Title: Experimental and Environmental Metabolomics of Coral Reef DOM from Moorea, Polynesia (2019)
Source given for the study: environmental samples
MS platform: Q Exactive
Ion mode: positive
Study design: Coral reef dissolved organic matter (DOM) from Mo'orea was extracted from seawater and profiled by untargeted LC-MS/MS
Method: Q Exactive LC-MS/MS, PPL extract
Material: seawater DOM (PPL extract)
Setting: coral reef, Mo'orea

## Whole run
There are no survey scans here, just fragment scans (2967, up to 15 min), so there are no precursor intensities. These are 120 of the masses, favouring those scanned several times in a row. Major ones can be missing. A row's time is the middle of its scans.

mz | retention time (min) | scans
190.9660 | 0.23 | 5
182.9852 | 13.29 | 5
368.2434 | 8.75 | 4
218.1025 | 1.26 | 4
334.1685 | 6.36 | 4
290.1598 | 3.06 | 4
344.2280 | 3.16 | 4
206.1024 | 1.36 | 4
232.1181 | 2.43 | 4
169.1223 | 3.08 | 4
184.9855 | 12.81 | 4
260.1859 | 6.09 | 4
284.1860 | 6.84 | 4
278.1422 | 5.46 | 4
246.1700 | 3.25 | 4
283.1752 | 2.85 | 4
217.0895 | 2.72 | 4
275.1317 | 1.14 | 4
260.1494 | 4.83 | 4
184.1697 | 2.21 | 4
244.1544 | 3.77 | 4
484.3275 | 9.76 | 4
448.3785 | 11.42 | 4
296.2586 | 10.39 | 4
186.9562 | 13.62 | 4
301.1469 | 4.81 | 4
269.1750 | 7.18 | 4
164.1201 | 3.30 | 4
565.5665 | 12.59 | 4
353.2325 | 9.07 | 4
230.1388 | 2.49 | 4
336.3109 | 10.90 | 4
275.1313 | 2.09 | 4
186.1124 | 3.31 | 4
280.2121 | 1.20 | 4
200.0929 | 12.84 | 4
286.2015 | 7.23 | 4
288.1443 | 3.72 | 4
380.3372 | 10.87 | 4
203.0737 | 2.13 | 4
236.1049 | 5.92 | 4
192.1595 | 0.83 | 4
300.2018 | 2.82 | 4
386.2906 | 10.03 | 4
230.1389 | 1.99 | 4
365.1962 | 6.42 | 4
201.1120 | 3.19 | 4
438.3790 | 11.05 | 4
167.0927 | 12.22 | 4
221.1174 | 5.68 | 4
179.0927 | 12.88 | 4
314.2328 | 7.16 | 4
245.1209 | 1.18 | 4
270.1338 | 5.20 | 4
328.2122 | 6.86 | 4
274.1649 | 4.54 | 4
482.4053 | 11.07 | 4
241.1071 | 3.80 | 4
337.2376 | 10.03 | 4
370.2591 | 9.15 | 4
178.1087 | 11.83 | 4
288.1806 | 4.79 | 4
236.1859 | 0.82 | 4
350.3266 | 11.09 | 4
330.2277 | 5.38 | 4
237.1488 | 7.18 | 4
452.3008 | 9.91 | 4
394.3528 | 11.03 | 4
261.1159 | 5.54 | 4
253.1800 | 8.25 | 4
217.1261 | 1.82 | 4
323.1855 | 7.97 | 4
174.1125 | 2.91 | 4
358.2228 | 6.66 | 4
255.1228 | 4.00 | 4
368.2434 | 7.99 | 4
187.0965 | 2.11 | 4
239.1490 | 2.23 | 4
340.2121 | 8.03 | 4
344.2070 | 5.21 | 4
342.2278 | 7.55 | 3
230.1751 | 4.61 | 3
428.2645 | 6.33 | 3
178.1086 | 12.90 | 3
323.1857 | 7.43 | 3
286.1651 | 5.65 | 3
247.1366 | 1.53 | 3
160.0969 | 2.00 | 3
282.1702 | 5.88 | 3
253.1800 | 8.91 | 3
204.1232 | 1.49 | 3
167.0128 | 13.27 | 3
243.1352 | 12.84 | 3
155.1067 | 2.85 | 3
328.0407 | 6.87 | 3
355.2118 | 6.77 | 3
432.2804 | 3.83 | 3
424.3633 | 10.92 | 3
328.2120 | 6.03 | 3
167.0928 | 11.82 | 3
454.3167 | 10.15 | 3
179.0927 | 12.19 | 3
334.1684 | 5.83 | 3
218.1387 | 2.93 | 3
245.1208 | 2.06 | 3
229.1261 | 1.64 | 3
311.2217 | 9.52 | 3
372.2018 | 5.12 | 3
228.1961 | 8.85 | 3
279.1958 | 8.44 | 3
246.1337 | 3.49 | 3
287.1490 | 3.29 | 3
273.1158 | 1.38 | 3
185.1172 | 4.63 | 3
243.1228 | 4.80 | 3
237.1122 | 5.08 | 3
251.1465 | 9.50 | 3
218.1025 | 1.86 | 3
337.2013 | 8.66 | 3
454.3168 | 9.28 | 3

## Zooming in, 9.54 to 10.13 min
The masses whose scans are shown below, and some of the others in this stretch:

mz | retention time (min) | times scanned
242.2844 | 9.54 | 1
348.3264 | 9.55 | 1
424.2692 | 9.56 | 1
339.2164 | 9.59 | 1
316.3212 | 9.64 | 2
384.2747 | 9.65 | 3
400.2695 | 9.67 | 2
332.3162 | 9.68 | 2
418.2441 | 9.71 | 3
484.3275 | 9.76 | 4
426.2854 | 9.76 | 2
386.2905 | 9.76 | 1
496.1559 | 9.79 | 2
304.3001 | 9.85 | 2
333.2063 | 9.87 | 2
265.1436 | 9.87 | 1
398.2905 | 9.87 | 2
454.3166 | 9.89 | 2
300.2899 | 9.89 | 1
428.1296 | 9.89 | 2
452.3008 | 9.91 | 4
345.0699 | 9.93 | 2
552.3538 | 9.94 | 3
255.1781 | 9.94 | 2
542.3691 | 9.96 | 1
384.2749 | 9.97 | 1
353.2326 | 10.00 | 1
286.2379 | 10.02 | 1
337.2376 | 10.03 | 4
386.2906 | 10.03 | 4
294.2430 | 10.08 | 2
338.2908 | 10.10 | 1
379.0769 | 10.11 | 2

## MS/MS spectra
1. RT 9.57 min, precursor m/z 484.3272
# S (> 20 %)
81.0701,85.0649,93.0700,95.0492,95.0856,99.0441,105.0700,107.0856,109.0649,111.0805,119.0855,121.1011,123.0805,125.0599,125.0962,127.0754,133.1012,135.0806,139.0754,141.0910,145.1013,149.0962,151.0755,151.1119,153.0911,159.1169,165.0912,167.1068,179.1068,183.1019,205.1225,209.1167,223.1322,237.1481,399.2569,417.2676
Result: C26H46NO7+; most likely C26H42O7 as [M+NH4]+. No structure assigned.
Peaks:
- 81.0701 = C6H9+
- 85.0649 = C5H9O+
- 93.0700 = C7H9+
- 95.0492 = C6H7O+
- 95.0856 = C7H11+
- 99.0441 = C5H7O2+
- 105.0700 = C8H9+
- 107.0856 = C8H11+
- 109.0649 = C7H9O+
- 111.0805 = C7H11O+
- 119.0855 = C9H11+
- 125.0599 = C7H9O2+
- 125.0962 = C8H13O+
- 127.0754 = C7H11O2+
- 139.0754 = C8H11O2+
- 141.0910 = C8H13O2+
- 151.0755 = C9H11O2+
- 151.1119 = C10H15O+
- 153.0911 = C9H13O2+
- 159.1169 = C12H15+
- 165.0912 = C10H13O2+
- 167.1068 = C10H15O2+
- 179.1068 = C11H15O2+
- 183.1019 = C10H15O3+
- 205.1225 = C13H17O2+
- 209.1167 = C12H17O3+
- 223.1322 = C13H19O3+
- 237.1481 = C14H21O3+

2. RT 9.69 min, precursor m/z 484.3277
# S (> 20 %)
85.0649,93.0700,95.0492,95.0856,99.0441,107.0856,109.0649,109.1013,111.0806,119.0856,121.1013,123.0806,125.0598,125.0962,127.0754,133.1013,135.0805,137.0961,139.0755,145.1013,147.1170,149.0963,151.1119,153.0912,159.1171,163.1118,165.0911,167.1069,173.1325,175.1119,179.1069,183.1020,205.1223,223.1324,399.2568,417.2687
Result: C26H46NO7+; most likely C26H42O7 as [M+NH4]+. No structure assigned.
Peaks:
- 85.0649 = C5H9O+
- 93.0700 = C7H9+
- 95.0492 = C6H7O+
- 95.0856 = C7H11+
- 99.0441 = C5H7O2+
- 107.0856 = C8H11+
- 109.0649 = C7H9O+
- 109.1013 = C8H13+
- 111.0806 = C7H11O+
- 119.0856 = C9H11+
- 125.0598 = C7H9O2+
- 125.0962 = C8H13O+
- 127.0754 = C7H11O2+
- 137.0961 = C9H13O+
- 139.0755 = C8H11O2+
- 147.1170 = C11H15+
- 151.1119 = C10H15O+
- 153.0912 = C9H13O2+
- 159.1171 = C12H15+
- 163.1118 = C11H15O+
- 165.0911 = C10H13O2+
- 167.1069 = C10H15O2+
- 173.1325 = C13H17+
- 175.1119 = C12H15O+
- 179.1069 = C11H15O2+
- 183.1020 = C10H15O3+
- 205.1223 = C13H17O2+
- 223.1324 = C13H19O3+

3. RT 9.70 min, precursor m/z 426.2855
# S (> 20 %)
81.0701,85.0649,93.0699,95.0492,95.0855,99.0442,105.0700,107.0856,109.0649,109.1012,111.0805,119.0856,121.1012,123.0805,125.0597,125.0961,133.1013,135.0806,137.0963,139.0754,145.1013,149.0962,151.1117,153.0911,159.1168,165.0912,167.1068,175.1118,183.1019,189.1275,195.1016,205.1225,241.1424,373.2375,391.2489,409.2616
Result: C23H40NO6+; most likely C23H36O6 as [M+NH4]+. No structure assigned.
Peaks:
- 81.0701 = C6H9+
- 85.0649 = C5H9O+
- 93.0699 = C7H9+
- 95.0492 = C6H7O+
- 95.0855 = C7H11+
- 99.0442 = C5H7O2+
- 105.0700 = C8H9+
- 107.0856 = C8H11+
- 109.0649 = C7H9O+
- 109.1012 = C8H13+
- 111.0805 = C7H11O+
- 119.0856 = C9H11+
- 125.0597 = C7H9O2+
- 125.0961 = C8H13O+
- 137.0963 = C9H13O+
- 139.0754 = C8H11O2+
- 151.1117 = C10H15O+
- 153.0911 = C9H13O2+
- 159.1168 = C12H15+
- 165.0912 = C10H13O2+
- 167.1068 = C10H15O2+
- 175.1118 = C12H15O+
- 183.1019 = C10H15O3+
- 189.1275 = C13H17O+
- 195.1016 = C11H15O3+
- 205.1225 = C13H17O2+
- 373.2375 = C23H33O4+
- 391.2489 = C23H35O5+

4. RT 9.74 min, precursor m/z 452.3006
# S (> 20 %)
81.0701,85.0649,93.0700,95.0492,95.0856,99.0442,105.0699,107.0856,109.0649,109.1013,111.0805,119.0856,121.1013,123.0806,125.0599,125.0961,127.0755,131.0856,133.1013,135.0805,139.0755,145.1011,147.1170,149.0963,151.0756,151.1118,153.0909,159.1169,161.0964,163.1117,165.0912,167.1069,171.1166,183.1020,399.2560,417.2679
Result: C25H42NO6+; most likely C25H38O6 as [M+NH4]+. No structure assigned.
Peaks:
- 81.0701 = C6H9+
- 85.0649 = C5H9O+
- 93.0700 = C7H9+
- 95.0492 = C6H7O+
- 95.0856 = C7H11+
- 99.0442 = C5H7O2+
- 105.0699 = C8H9+
- 107.0856 = C8H11+
- 109.0649 = C7H9O+
- 109.1013 = C8H13+
- 111.0805 = C7H11O+
- 119.0856 = C9H11+
- 125.0599 = C7H9O2+
- 125.0961 = C8H13O+
- 127.0755 = C7H11O2+
- 131.0856 = C10H11+
- 139.0755 = C8H11O2+
- 147.1170 = C11H15+
- 151.0756 = C9H11O2+
- 151.1118 = C10H15O+
- 153.0909 = C9H13O2+
- 159.1169 = C12H15+
- 161.0964 = C11H13O+
- 163.1117 = C11H15O+
- 165.0912 = C10H13O2+
- 167.1069 = C10H15O2+
- 171.1166 = C13H15+
- 183.1020 = C10H15O3+

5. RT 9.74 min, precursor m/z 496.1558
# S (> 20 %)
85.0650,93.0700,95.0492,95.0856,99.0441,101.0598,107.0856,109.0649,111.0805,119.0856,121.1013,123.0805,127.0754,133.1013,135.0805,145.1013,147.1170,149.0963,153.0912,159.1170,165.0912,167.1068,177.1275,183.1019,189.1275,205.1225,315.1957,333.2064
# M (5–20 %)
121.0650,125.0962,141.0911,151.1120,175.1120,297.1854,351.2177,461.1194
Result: Mass differences fit H2O + NH3 to 461.1194. By mass alone: 167.1068 C10H15O2+, 165.0912 C10H13O2+, 159.1170 C12H15+, 153.0912 C9H13O2+, 151.1120 C10H15O+, 147.1170 C11H15+, 141.0911 C8H13O2+, 127.0754 C7H11O2+, 125.0962 C8H13O+, 121.0650 C8H9O+, 119.0856 C9H11+, 111.0805 C7H11O+, 109.0649 C7H9O+, 107.0856 C8H11+, 101.0598 C5H9O2+, 99.0441 C5H7O2+, 95.0856 C7H11+, 95.0492 C6H7O+, 93.0700 C7H9+, 85.0650 C5H9O+. Tentative formulas, best first: C17H32NNaO12P+, score 0.09.

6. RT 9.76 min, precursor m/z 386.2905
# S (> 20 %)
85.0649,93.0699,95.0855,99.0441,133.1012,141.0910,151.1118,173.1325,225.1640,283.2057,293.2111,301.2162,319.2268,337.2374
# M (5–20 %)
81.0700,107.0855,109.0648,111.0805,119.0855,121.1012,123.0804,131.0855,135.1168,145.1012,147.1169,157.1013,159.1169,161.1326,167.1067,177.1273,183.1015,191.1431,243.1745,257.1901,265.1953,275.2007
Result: C21H40NO5+; most likely C21H36O5 as [M+NH4]+. No structure assigned.
Peaks:
- 81.0700 = C6H9+
- 85.0649 = C5H9O+
- 93.0699 = C7H9+
- 95.0855 = C7H11+
- 99.0441 = C5H7O2+
- 107.0855 = C8H11+
- 109.0648 = C7H9O+
- 111.0805 = C7H11O+
- 119.0855 = C9H11+
- 131.0855 = C10H11+
- 135.1168 = C10H15+
- 141.0910 = C8H13O2+
- 147.1169 = C11H15+
- 151.1118 = C10H15O+
- 157.1013 = C12H13+
- 159.1169 = C12H15+
- 161.1326 = C12H17+
- 167.1067 = C10H15O2+
- 173.1325 = C13H17+
- 177.1273 = C12H17O+
- 183.1015 = C10H15O3+
- 191.1431 = C13H19O+
- 257.1901 = C18H25O+
- 275.2007 = C18H27O2+
- 283.2057 = C20H27O+
- 293.2111 = C18H29O3+
- 301.2162 = C20H29O2+
- 319.2268 = C20H31O3+
- 337.2374 = C20H33O4+

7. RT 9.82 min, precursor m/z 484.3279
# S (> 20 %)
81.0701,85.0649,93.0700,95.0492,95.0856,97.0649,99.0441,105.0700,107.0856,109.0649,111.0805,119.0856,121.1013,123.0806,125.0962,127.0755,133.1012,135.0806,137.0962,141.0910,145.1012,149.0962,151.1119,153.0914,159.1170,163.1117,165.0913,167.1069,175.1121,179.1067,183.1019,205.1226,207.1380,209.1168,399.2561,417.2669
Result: C26H46NO7+; most likely C26H42O7 as [M+NH4]+. No structure assigned.
Peaks:
- 81.0701 = C6H9+
- 85.0649 = C5H9O+
- 93.0700 = C7H9+
- 95.0492 = C6H7O+
- 95.0856 = C7H11+
- 97.0649 = C6H9O+
- 99.0441 = C5H7O2+
- 105.0700 = C8H9+
- 107.0856 = C8H11+
- 109.0649 = C7H9O+
- 111.0805 = C7H11O+
- 119.0856 = C9H11+
- 125.0962 = C8H13O+
- 127.0755 = C7H11O2+
- 137.0962 = C9H13O+
- 141.0910 = C8H13O2+
- 151.1119 = C10H15O+
- 153.0914 = C9H13O2+
- 159.1170 = C12H15+
- 163.1117 = C11H15O+
- 165.0913 = C10H13O2+
- 167.1069 = C10H15O2+
- 175.1121 = C12H15O+
- 179.1067 = C11H15O2+
- 183.1019 = C10H15O3+
- 205.1226 = C13H17O2+
- 207.1380 = C13H19O2+
- 209.1168 = C12H17O3+

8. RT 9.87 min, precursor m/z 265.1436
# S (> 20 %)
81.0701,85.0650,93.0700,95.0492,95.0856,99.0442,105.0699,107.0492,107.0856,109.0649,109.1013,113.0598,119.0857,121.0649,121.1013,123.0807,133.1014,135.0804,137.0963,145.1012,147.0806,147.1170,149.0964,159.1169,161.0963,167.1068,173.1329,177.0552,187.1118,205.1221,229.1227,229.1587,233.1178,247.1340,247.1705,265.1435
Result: Ion formula C15H21O4+; adduct and structure open.
Peaks:
- 81.0701 = C6H9+
- 85.0650 = C5H9O+
- 93.0700 = C7H9+
- 95.0492 = C6H7O+
- 95.0856 = C7H11+
- 99.0442 = C5H7O2+
- 105.0699 = C8H9+
- 107.0492 = C7H7O+
- 107.0856 = C8H11+
- 109.0649 = C7H9O+
- 109.1013 = C8H13+
- 113.0598 = C6H9O2+
- 119.0857 = C9H11+
- 121.0649 = C8H9O+
- 137.0963 = C9H13O+
- 147.0806 = C10H11O+
- 147.1170 = C11H15+
- 159.1169 = C12H15+
- 161.0963 = C11H13O+
- 167.1068 = C10H15O2+
- 173.1329 = C13H17+
- 177.0552 = C10H9O3+
- 187.1118 = C13H15O+
- 205.1221 = C13H17O2+
- 229.1227 = C15H17O2+
- 233.1178 = C14H17O3+
- 247.1340 = C15H19O3+
- 265.1435 = precursor

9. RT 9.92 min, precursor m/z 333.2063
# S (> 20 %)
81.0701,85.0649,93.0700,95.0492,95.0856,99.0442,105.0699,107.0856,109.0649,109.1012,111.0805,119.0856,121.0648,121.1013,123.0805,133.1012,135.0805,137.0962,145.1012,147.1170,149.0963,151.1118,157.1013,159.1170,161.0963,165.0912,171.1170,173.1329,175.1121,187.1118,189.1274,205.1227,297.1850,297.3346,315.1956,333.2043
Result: Ion formula C20H29O4+; adduct and structure open.
Peaks:
- 81.0701 = C6H9+
- 85.0649 = C5H9O+
- 93.0700 = C7H9+
- 95.0492 = C6H7O+
- 95.0856 = C7H11+
- 99.0442 = C5H7O2+
- 105.0699 = C8H9+
- 107.0856 = C8H11+
- 109.0649 = C7H9O+
- 109.1012 = C8H13+
- 111.0805 = C7H11O+
- 119.0856 = C9H11+
- 121.0648 = C8H9O+
- 137.0962 = C9H13O+
- 147.1170 = C11H15+
- 151.1118 = C10H15O+
- 157.1013 = C12H13+
- 159.1170 = C12H15+
- 161.0963 = C11H13O+
- 165.0912 = C10H13O2+
- 171.1170 = C13H15+
- 173.1329 = C13H17+
- 175.1121 = C12H15O+
- 187.1118 = C13H15O+
- 189.1274 = C13H17O+
- 205.1227 = C13H17O2+
- 297.1850 = C20H25O2+
- 315.1956 = C20H27O3+
- 333.2043 = precursor

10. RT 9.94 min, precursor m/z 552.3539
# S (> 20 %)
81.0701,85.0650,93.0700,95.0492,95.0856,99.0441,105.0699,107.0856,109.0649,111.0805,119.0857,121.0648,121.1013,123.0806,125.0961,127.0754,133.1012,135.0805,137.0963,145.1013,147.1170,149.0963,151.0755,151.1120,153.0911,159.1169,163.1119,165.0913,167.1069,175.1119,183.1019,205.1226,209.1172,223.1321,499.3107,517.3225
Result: C30H50NO8+; most likely C30H46O8 as [M+NH4]+. No structure assigned.
Peaks:
- 81.0701 = C6H9+
- 85.0650 = C5H9O+
- 93.0700 = C7H9+
- 95.0492 = C6H7O+
- 95.0856 = C7H11+
- 99.0441 = C5H7O2+
- 105.0699 = C8H9+
- 107.0856 = C8H11+
- 109.0649 = C7H9O+
- 111.0805 = C7H11O+
- 119.0857 = C9H11+
- 121.0648 = C8H9O+
- 125.0961 = C8H13O+
- 127.0754 = C7H11O2+
- 137.0963 = C9H13O+
- 147.1170 = C11H15+
- 151.0755 = C9H11O2+
- 151.1120 = C10H15O+
- 153.0911 = C9H13O2+
- 159.1169 = C12H15+
- 163.1119 = C11H15O+
- 165.0913 = C10H13O2+
- 167.1069 = C10H15O2+
- 175.1119 = C12H15O+
- 183.1019 = C10H15O3+
- 205.1226 = C13H17O2+
- 209.1172 = C12H17O3+
- 223.1321 = C13H19O3+

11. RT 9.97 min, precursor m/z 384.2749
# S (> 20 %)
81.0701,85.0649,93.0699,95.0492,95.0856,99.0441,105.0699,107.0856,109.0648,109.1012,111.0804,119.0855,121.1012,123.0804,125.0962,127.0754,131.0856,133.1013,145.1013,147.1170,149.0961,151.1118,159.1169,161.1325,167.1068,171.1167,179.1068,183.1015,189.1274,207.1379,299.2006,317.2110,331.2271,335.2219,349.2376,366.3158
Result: C21H38NO5+; most likely C21H34O5 as [M+NH4]+. No structure assigned.
Peaks:
- 81.0701 = C6H9+
- 85.0649 = C5H9O+
- 93.0699 = C7H9+
- 95.0492 = C6H7O+
- 95.0856 = C7H11+
- 99.0441 = C5H7O2+
- 105.0699 = C8H9+
- 107.0856 = C8H11+
- 109.0648 = C7H9O+
- 109.1012 = C8H13+
- 111.0804 = C7H11O+
- 119.0855 = C9H11+
- 125.0962 = C8H13O+
- 127.0754 = C7H11O2+
- 131.0856 = C10H11+
- 147.1170 = C11H15+
- 151.1118 = C10H15O+
- 159.1169 = C12H15+
- 161.1325 = C12H17+
- 167.1068 = C10H15O2+
- 171.1167 = C13H15+
- 179.1068 = C11H15O2+
- 183.1015 = C10H15O3+
- 189.1274 = C13H17O+
- 207.1379 = C13H19O2+
- 299.2006 = C20H27O2+
- 317.2110 = C20H29O3+
- 331.2271 = C21H31O3+
- 335.2219 = C20H31O4+
- 349.2376 = C21H33O4+

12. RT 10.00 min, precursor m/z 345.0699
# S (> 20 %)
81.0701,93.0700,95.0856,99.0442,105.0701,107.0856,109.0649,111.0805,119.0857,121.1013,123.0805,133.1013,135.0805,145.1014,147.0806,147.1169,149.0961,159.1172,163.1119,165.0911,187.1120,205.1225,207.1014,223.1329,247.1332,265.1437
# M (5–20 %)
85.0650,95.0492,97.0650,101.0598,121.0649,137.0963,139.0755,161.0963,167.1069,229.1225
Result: By mass alone: 165.0911 C10H13O2+, 139.0755 C8H11O2+, 137.0963 C9H13O+, 121.0649 C8H9O+, 119.0857 C9H11+, 111.0805 C7H11O+, 109.0649 C7H9O+, 107.0856 C8H11+, 105.0701 C8H9+, 101.0598 C5H9O2+, 99.0442 C5H7O2+, 97.0650 C6H9O+, 95.0856 C7H11+, 95.0492 C6H7O+, 93.0700 C7H9+, 85.0650 C5H9O+, 81.0701 C6H9+.

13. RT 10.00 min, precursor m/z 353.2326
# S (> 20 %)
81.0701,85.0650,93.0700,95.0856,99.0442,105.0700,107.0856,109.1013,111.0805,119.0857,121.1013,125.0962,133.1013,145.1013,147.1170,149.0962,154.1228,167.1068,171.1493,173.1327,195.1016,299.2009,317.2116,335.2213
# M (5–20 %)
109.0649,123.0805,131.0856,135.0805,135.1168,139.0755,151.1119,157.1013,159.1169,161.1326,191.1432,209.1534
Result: Ion formula C20H33O5+; adduct and structure open. This ion alone may not settle the call.
Peaks:
- 81.0701 = C6H9+
- 85.0650 = C5H9O+
- 93.0700 = C7H9+
- 95.0856 = C7H11+
- 99.0442 = C5H7O2+
- 105.0700 = C8H9+
- 107.0856 = C8H11+
- 109.0649 = C7H9O+
- 109.1013 = C8H13+
- 111.0805 = C7H11O+
- 119.0857 = C9H11+
- 125.0962 = C8H13O+
- 131.0856 = C10H11+
- 135.1168 = C10H15+
- 139.0755 = C8H11O2+
- 147.1170 = C11H15+
- 151.1119 = C10H15O+
- 157.1013 = C12H13+
- 159.1169 = C12H15+
- 161.1326 = C12H17+
- 167.1068 = C10H15O2+
- 173.1327 = C13H17+
- 191.1432 = C13H19O+
- 195.1016 = C11H15O3+
- 209.1534 = C13H21O2+
- 299.2009 = C20H27O2+
- 317.2116 = C20H29O3+
- 335.2213 = C20H31O4+

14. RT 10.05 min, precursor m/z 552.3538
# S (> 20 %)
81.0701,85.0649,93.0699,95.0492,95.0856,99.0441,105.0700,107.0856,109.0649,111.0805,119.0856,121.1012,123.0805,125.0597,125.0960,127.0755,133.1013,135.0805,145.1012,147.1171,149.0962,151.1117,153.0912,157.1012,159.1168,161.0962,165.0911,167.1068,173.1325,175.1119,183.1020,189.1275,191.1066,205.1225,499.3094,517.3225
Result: C30H50NO8+; most likely C30H46O8 as [M+NH4]+. No structure assigned.
Peaks:
- 81.0701 = C6H9+
- 85.0649 = C5H9O+
- 93.0699 = C7H9+
- 95.0492 = C6H7O+
- 95.0856 = C7H11+
- 99.0441 = C5H7O2+
- 105.0700 = C8H9+
- 107.0856 = C8H11+
- 109.0649 = C7H9O+
- 111.0805 = C7H11O+
- 119.0856 = C9H11+
- 125.0597 = C7H9O2+
- 125.0960 = C8H13O+
- 127.0755 = C7H11O2+
- 147.1171 = C11H15+
- 151.1117 = C10H15O+
- 153.0912 = C9H13O2+
- 157.1012 = C12H13+
- 159.1168 = C12H15+
- 161.0962 = C11H13O+
- 165.0911 = C10H13O2+
- 167.1068 = C10H15O2+
- 173.1325 = C13H17+
- 175.1119 = C12H15O+
- 183.1020 = C10H15O3+
- 189.1275 = C13H17O+
- 191.1066 = C12H15O2+
- 205.1225 = C13H17O2+

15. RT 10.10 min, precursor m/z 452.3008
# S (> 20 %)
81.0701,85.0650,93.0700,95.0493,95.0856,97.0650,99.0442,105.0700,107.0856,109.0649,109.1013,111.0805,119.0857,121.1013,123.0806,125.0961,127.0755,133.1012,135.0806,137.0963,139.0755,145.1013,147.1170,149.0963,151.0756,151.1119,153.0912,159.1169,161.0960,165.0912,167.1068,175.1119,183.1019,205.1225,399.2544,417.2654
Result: C25H42NO6+; most likely C25H38O6 as [M+NH4]+. No structure assigned.
Peaks:
- 81.0701 = C6H9+
- 85.0650 = C5H9O+
- 93.0700 = C7H9+
- 95.0493 = C6H7O+
- 95.0856 = C7H11+
- 97.0650 = C6H9O+
- 99.0442 = C5H7O2+
- 105.0700 = C8H9+
- 107.0856 = C8H11+
- 109.0649 = C7H9O+
- 109.1013 = C8H13+
- 111.0805 = C7H11O+
- 119.0857 = C9H11+
- 125.0961 = C8H13O+
- 127.0755 = C7H11O2+
- 137.0963 = C9H13O+
- 139.0755 = C8H11O2+
- 147.1170 = C11H15+
- 151.0756 = C9H11O2+
- 151.1119 = C10H15O+
- 153.0912 = C9H13O2+
- 159.1169 = C12H15+
- 161.0960 = C11H13O+
- 165.0912 = C10H13O2+
- 167.1068 = C10H15O2+
- 175.1119 = C12H15O+
- 183.1019 = C10H15O3+
- 205.1225 = C13H17O2+
- 399.2544 = C25H35O4+

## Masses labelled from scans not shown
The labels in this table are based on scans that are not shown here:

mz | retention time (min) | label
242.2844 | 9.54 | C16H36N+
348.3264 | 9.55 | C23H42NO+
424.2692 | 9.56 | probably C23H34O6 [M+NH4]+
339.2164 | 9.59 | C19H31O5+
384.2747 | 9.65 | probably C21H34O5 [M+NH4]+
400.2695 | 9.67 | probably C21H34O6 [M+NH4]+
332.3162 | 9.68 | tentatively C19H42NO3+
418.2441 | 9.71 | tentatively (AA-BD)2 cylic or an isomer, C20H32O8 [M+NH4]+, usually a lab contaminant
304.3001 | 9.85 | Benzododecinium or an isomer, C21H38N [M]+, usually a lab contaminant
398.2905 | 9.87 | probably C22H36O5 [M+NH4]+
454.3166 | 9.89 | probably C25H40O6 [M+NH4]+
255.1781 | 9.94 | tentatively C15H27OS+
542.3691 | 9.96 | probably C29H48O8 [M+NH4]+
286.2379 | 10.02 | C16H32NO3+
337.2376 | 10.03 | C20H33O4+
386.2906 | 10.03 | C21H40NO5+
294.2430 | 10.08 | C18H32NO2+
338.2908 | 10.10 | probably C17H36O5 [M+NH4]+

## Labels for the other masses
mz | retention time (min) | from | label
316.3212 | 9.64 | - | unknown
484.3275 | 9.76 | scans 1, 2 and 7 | probably C26H42O7 [M+NH4]+
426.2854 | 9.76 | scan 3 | probably C23H36O6 [M+NH4]+
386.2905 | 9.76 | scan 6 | probably C21H36O5 [M+NH4]+
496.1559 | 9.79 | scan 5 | unknown
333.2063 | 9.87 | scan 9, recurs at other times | C20H29O4+ (perhaps background, or a peak's tail)
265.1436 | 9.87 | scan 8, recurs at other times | C15H21O4+ (perhaps background, or a peak's tail)
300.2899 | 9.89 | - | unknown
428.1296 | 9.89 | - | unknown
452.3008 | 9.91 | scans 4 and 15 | probably C25H38O6 [M+NH4]+
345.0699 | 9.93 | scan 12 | unknown
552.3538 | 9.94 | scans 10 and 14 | probably C30H46O8 [M+NH4]+
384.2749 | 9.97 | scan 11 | probably C21H34O5 [M+NH4]+
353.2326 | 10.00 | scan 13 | probably C20H33O5+
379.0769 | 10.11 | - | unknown